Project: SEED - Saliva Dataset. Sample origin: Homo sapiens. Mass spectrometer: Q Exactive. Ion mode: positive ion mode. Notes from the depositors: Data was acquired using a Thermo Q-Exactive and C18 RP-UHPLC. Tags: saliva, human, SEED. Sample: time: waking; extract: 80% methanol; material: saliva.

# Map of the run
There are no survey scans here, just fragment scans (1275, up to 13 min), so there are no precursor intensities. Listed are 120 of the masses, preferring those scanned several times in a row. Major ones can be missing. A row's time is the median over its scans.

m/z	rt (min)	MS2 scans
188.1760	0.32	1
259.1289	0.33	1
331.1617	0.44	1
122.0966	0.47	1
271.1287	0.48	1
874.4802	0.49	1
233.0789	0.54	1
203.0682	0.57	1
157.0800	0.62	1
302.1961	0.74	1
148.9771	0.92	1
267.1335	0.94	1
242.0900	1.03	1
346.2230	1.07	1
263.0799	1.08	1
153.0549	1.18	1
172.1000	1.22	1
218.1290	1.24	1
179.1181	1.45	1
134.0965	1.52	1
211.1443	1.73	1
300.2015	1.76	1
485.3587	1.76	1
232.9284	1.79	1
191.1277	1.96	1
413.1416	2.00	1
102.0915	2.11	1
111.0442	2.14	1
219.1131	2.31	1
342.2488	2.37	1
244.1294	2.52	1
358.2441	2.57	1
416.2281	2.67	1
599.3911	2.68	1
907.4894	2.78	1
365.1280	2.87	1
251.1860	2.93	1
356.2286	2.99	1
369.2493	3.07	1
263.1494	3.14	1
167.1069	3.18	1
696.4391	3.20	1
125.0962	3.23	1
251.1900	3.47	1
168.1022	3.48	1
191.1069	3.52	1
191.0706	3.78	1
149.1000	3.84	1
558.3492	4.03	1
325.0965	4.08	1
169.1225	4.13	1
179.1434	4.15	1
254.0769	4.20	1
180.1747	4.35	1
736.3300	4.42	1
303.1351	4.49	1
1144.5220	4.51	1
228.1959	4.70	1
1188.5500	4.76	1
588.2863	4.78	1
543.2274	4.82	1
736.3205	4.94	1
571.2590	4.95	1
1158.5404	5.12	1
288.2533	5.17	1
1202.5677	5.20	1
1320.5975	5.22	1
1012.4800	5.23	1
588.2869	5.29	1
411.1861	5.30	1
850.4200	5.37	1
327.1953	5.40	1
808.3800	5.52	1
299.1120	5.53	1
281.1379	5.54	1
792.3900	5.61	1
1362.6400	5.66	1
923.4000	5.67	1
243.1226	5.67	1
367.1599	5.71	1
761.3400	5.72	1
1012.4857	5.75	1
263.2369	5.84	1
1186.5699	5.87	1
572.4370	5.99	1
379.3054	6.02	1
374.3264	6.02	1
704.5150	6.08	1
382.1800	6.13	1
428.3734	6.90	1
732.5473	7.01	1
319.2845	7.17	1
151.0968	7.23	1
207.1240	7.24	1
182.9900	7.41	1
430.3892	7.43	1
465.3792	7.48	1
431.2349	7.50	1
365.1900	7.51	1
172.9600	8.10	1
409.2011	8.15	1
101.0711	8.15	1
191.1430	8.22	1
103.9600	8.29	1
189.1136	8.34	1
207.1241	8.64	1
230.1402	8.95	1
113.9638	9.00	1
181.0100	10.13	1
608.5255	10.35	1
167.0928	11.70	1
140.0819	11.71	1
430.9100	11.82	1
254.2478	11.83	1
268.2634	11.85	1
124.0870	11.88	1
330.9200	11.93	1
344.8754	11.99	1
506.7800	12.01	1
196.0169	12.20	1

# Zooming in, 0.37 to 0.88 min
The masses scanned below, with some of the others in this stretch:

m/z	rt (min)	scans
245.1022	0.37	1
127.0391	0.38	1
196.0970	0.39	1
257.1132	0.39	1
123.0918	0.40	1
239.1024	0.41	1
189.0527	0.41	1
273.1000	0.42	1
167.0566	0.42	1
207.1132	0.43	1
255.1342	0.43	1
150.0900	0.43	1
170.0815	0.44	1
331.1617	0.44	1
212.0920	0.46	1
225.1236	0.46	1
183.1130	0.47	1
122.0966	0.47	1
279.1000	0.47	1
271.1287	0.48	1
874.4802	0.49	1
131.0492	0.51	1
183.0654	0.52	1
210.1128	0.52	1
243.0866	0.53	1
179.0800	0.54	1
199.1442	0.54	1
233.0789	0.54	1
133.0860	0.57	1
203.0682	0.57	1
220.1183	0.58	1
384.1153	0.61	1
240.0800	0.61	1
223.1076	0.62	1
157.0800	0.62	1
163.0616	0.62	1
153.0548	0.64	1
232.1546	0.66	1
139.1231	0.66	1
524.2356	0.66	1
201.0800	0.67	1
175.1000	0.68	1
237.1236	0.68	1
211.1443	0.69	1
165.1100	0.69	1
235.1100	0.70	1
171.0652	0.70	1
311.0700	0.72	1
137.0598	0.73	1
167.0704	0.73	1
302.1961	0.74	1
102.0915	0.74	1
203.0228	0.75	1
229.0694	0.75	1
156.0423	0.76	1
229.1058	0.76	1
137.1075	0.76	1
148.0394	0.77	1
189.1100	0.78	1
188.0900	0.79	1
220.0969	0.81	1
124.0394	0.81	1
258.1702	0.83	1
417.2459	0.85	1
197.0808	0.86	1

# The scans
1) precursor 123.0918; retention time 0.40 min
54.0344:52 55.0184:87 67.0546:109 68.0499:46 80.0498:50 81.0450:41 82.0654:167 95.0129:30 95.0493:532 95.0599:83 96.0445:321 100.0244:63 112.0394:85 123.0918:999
Mass differences fit C2H4 to 95.0599. Fragments: 95.0599 C5H7N2+, 82.0654 C5H8N+, 67.0546 C5H7+. The ion is C7H11N2+.

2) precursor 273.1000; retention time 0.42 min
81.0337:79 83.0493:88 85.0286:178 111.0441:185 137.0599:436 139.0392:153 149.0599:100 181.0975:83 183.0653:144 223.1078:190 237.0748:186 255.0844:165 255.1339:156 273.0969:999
Fragments with one fitting formula: 139.0392 C7H7O3+, 111.0441 C6H7O2+, 85.0286 C4H5O2+, 83.0493 C5H7O+, 81.0337 C5H5O+.

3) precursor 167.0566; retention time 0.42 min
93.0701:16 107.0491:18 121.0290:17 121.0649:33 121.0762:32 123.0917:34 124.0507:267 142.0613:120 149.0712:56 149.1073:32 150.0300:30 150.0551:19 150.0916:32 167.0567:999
Mass differences fit NH3 to 150.0300, HNCO to 124.0507. Assigned product ions: 150.0300 C6H4N3O2+, 124.0507 C5H6N3O+. Likely formula C6H6N4O2 ([M+H]+, ion C6H7N4O2+).

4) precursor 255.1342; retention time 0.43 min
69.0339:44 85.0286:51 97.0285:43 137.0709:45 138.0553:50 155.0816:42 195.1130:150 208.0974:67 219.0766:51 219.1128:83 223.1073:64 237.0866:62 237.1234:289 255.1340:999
Fragments: 237.1234 C12H17N2O3+, 223.1073 C11H15N2O3+, 219.1128 C12H15N2O2+, 208.0974 C11H14NO3+, 195.1130 C10H15N2O2+, 85.0286 C4H5O2+. The ion is C12H19N2O4+. Confidence 0.99.

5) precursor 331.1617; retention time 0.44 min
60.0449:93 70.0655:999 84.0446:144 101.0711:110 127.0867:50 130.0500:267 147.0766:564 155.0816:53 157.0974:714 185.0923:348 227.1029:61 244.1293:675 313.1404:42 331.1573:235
Fragments: 244.1293 C10H18N3O4+, 185.0923 C8H13N2O3+, 157.0974 C7H13N2O2+, 147.0766 C5H11N2O3+, 130.0500 C5H8NO3+, 70.0655 C4H8N+. Likely formula C13H22N4O6 ([M+H]+, ion C13H23N4O6+). Confidence 1.00.
Candidates for C13H22N4O6 [M+H]+, with the chance of each:
  Ser-Pro-Gln, NC(=O)CCC(NC(=O)C1CCCN1C(=O)C(N)CO)C(=O)O 0.49
  none of these 0.51

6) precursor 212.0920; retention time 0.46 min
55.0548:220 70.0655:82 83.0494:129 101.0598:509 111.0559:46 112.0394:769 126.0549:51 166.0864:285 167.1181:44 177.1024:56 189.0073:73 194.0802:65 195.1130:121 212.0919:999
Peaks explained: 112.0394 C5H6NO2+, 101.0598 C5H9O2+. Likely formula C10H13NO4 ([M+H]+, ion C10H14NO4+). Confidence 0.89.

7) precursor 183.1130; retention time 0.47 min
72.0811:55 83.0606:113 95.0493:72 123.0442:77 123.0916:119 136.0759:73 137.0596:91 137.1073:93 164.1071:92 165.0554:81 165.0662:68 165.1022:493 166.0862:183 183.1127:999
Likely formula C9H14N2O2 ([M+H]+, ion C9H15N2O2+). Confidence 0.73.

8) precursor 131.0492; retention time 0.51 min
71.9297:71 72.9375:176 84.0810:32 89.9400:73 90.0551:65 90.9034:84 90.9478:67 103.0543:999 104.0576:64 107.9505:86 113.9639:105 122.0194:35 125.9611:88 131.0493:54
The ion is C9H7O+. Confidence 1.00.
Candidates for C9H8O2 [M+H-H2O]+, with the chance of each:
  Cinnamic acid, O=C(O)C=Cc1ccccc1 0.14
  none of these 0.86

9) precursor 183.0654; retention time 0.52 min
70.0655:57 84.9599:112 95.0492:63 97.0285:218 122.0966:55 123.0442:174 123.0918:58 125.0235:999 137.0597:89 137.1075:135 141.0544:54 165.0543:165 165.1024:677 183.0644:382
Fragments: 125.0235 C6H5O3+, 123.0442 C7H7O2+, 97.0285 C5H5O2+. Likely formula C9H10O4 ([M+H]+, ion C9H11O4+). Confidence 0.96.

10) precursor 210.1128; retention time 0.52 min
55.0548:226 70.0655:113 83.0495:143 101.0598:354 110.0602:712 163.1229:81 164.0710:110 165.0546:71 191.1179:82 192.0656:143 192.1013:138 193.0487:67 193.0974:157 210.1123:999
The ion is C11H16NO3+. Confidence 0.99.
Candidates for C11H15NO3 [M+H]+, with the chance of each:
  5-(4-methyl-2-oxo-1-pyridinyl)pentanoic acid, Cc1ccn(CCCCC(=O)O)c(=O)c1 0.06
  5-(3-methyl-2-oxo-1-pyridinyl)pentanoic acid, Cc1cccn(CCCCC(=O)O)c1=O 0.04
  none of these 0.90

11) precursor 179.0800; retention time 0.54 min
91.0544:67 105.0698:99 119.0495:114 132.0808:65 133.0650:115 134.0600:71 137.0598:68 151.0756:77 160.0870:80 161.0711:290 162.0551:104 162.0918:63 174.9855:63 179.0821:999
Fragments with one fitting formula: 132.0808 C9H10N+, 105.0698 C8H9+, 91.0544 C7H7+. Often a marker: 91.0544 (benzyl or tropylium); isomers are possible.

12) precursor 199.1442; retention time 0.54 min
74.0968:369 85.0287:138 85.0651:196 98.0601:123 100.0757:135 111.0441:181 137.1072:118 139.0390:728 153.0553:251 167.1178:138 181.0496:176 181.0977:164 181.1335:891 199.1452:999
Fragment formulas: 181.1335 C10H17N2O+, 74.0968 C4H12N+. The ion is C10H19N2O2+. Confidence 0.98.

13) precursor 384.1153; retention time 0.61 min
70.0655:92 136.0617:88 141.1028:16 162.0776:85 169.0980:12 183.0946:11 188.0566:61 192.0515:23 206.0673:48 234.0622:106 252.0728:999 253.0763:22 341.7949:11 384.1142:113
The precursor loses C5H8O4 (an anhydropentose) to 252.0728. Diagnostic: 136.0617 protonated adenine. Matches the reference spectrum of S-N6-succinyladenosine. Formula C14H17N5O8, ion [M+H]+, structure OC(=O)CC(Nc1ncnc2c1ncn2C1OC(CO)C(O)C1O)C(=O)O.

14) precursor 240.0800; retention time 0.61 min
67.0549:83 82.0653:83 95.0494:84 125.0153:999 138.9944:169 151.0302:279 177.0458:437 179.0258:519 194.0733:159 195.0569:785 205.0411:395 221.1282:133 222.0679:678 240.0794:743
Assigned ions: 222.0679 C12H13ClNO+, 205.0411 C12H10ClO+, 195.0569 C11H12ClO+, 179.0258 C10H8ClO+, 151.0302 C9H8Cl+, 125.0153 C7H6Cl+. [M+H]+ of C12H14ClNO2; best candidate, uncertain: Hydroxynorketamine, NC1(c2ccccc2Cl)CCCC(O)C1=O. Confidence 0.69.
Candidates for C12H14ClNO2 [M+H]+, with the chance of each:
  Hydroxynorketamine, NC1(c2ccccc2Cl)CCCC(O)C1=O 0.69
  2-amino-2-(2-chlorophenyl)-5-hydroxycyclohexan-1-one, NC1(c2ccccc2Cl)CCC(O)CC1=O 0.05
  none of these 0.26

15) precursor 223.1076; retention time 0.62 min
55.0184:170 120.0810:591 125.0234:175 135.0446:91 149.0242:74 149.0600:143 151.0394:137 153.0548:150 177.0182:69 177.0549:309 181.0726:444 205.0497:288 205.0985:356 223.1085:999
Assigned ions: 177.0549 C10H9O3+, 125.0234 C6H5O3+, 120.0810 C8H10N+. Likely formula C11H14N2O3 ([M+H]+, ion C11H15N2O3+). Confidence 0.85.
Candidates for C11H14N2O3 [M+H]+, with the chance of each:
  Glycyl-phenylalanine, NCC(=O)NC(Cc1ccccc1)C(=O)O 0.17
  none of these 0.83

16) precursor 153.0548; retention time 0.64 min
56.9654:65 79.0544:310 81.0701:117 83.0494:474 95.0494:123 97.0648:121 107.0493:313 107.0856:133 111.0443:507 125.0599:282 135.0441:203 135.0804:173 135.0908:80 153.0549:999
Mass differences fit CO to 125.0599, C2H2O to 111.0443, CH2O2 to 107.0493, C2H2O3 to 79.0544. Fragments with one fitting formula: 125.0599 C7H9O2+, 111.0443 C6H7O2+, 107.0493 C7H7O+, 83.0494 C5H7O+, 79.0544 C6H7+.

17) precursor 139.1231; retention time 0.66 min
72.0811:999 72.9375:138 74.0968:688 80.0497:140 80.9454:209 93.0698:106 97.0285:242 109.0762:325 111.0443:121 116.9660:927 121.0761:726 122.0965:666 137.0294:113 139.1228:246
Fragments: 74.0968 C4H12N+, 72.0811 C4H10N+. The ion is C8H15N2+. Confidence 0.99.

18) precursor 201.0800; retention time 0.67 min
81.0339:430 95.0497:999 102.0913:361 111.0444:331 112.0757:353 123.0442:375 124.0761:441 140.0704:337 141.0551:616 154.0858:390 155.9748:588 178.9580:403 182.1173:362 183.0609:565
Fragments with one fitting formula: 124.0761 C7H10NO+, 112.0757 C6H10NO+, 95.0497 C6H7O+, 81.0339 C5H5O+.

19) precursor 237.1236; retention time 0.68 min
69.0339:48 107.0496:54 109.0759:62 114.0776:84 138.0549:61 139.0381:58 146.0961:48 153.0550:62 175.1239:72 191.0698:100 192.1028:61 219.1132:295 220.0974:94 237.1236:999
Peaks explained: 220.0974 C12H14NO3+, 219.1132 C12H15N2O2+, 191.0698 C11H11O3+, 175.1239 C11H15N2+, 153.0550 C8H9O3+, 109.0759 C6H9N2+. The ion is C12H17N2O3+. Confidence 0.95.

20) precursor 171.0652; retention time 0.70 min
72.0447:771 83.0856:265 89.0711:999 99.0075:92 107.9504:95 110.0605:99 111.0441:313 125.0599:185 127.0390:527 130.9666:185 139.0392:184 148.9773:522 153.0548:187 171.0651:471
Mass differences fit H2O to 153.0548, CH4O to 139.0392, CH2O2 to 125.0599, C2H4O2 to 111.0441. Peaks explained: 127.0390 C6H7O3+, 111.0441 C6H7O2+, 83.0856 C6H11+. Ion formula probably C8H11O4+.

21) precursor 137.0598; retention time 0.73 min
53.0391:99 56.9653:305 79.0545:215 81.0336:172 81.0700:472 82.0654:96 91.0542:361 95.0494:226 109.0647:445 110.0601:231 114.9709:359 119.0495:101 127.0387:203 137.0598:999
Assigned ions: 109.0647 C7H9O+, 95.0494 C6H7O+, 91.0542 C7H7+, 81.0700 C6H9+, 81.0336 C5H5O+, 79.0545 C6H7+. The ion is C8H9O2+. Confidence 0.99.

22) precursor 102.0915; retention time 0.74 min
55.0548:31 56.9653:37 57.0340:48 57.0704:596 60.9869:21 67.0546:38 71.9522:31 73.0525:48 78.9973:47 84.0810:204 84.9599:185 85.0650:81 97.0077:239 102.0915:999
The ion is C5H12NO+. Possibly formed in the source. Confidence 1.00.

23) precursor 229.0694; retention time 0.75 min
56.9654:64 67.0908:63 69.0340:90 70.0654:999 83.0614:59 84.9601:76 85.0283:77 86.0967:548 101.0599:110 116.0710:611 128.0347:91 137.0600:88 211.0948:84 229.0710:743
Fragments with one fitting formula: 101.0599 C5H9O2+, 85.0283 C4H5O2+, 70.0654 C4H8N+, 69.0340 C4H5O+. Often a marker: 70.0654 (proline immonium); isomers are possible.

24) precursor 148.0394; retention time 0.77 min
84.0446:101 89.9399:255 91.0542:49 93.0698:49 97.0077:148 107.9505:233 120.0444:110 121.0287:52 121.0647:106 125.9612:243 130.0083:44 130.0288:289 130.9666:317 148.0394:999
Mass differences fit H2O to 130.0288, HCN to 121.0287, CO to 120.0444. Assigned ions: 121.0287 C7H5O2+, 120.0444 C7H6NO+. Likely formula C8H5NO2 ([M+H]+, ion C8H6NO2+).

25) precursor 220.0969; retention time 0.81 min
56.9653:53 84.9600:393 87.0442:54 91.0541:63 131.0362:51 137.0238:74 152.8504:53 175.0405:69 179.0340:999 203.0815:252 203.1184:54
Ion formula probably C12H14NO3+. Another ion of the same compound would help confirm this. Some main peaks are unassigned, so the spectrum may be mixed.

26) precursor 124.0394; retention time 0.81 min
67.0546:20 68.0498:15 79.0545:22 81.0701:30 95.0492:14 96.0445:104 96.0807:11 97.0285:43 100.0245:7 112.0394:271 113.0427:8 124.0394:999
Peaks explained: 97.0285 C5H5O2+, 96.0445 C5H6NO+, 68.0498 C4H6N+. The ion is C6H6NO2+. Confidence 0.98.
Candidates for C6H5NO2 [M+H]+, with the chance of each:
  5-hydroxypyridine-2-carbaldehyde, O=Cc1ccc(O)cn1 0.10
  3-hydroxypyridine-2-carbaldehyde, O=Cc1ncccc1O 0.04
  4-oxo-1H-pyridine-2-carbaldehyde, O=Cc1cc(=O)cc[nH]1 0.04
  [1,3]dioxolo[4,5-b]pyridine, c1cnc2c(c1)OCO2 0.04
  none of these 0.78

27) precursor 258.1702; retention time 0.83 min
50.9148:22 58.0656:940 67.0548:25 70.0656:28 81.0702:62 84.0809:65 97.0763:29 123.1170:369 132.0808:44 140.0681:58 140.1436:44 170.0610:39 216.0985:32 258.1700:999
Fragments: 123.1170 C9H15+, 84.0809 C5H10N+, 81.0702 C6H9+, 58.0656 C3H8N+. Likely formula C13H23NO4 ([M+H]+, ion C13H24NO4+). Confidence 0.98.
Candidates for C13H23NO4 [M+H]+, with the chance of each:
  4-oxo-4-(2,2,6,6-tetramethylpiperidin-4-yl)oxybutanoic acid, CC1(C)CC(OC(=O)CCC(=O)O)CC(C)(C)N1 0.39
  COC(=O)CC(=O)OC1CC(C)(C)NC(C)(C)C1 0.07
  none of these 0.54

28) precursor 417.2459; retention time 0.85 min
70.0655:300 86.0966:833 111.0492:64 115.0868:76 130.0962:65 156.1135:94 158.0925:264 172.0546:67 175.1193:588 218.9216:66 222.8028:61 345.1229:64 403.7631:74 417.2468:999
Assigned ions: 175.1193 C6H15N4O2+, 158.0925 C6H12N3O2+, 86.0966 C5H12N+, 70.0655 C4H8N+. Likely formula C17H32N6O6 ([M+H]+, ion C17H33N6O6+). Confidence 0.94.

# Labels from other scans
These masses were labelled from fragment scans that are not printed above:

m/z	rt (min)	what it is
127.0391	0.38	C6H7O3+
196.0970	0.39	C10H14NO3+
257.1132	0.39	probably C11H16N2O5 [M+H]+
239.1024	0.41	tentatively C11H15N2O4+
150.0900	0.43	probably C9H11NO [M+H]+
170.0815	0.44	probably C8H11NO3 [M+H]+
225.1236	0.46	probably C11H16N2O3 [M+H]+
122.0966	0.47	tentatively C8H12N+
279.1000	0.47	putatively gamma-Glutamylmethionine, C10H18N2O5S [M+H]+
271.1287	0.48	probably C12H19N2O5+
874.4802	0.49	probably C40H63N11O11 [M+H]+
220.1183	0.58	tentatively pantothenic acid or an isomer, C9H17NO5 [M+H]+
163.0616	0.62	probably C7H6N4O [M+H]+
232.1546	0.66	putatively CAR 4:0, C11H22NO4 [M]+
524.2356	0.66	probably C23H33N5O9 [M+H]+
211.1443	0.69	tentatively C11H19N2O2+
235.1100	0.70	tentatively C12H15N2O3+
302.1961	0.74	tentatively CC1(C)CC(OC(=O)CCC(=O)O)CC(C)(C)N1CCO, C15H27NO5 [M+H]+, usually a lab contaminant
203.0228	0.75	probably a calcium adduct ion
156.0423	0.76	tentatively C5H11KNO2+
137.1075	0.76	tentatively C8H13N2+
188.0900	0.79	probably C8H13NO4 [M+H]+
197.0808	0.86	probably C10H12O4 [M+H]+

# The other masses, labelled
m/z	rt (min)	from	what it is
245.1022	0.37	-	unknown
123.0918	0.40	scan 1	probably C7H11N2+
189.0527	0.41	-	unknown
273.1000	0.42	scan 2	unknown
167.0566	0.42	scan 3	probably C6H6N4O2 [M+H]+
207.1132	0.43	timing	probably [M+H-H2O]+ of the molecule that gives 225.1236 (C11H16N2O3)
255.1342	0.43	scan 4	C12H19N2O4+
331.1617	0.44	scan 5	probably C13H22N4O6 [M+H]+
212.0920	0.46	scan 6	probably C10H13NO4 [M+H]+
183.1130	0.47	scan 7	probably C9H14N2O2 [M+H]+
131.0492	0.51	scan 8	C9H7O+
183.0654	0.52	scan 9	probably C9H10O4 [M+H]+
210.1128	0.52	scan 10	C11H16NO3+
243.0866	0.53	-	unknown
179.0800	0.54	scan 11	unknown
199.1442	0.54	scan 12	C10H19N2O2+
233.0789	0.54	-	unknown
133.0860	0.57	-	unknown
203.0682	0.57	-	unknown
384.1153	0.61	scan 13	putatively S-N6-succinyladenosine, C14H17N5O8 [M+H]+
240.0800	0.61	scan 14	tentatively Hydroxynorketamine, C12H14ClNO2 [M+H]+
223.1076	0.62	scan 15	probably C11H14N2O3 [M+H]+
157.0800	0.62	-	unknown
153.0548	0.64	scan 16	unknown
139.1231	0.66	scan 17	C8H15N2+
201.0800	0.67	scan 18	unknown
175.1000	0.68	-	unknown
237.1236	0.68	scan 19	C12H17N2O3+
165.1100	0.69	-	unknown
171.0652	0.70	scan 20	tentatively C8H11O4+
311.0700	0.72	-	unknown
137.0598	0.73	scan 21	C8H9O2+
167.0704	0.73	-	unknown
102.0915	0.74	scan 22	C5H12NO+
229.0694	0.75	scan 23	unknown
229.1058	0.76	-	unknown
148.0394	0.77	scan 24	probably C8H5NO2 [M+H]+
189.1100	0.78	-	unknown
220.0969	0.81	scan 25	tentatively C12H14NO3+ (the spectrum may be mixed)
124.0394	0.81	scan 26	C6H6NO2+
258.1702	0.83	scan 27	probably C13H23NO4 [M+H]+
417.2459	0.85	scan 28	probably C17H32N6O6 [M+H]+

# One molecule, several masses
- At 0.46 min, 2 masses probably come from one molecule, C11H16N2O3: 225.1236 [M+H]+ and 207.1132 [M+H-H2O]+.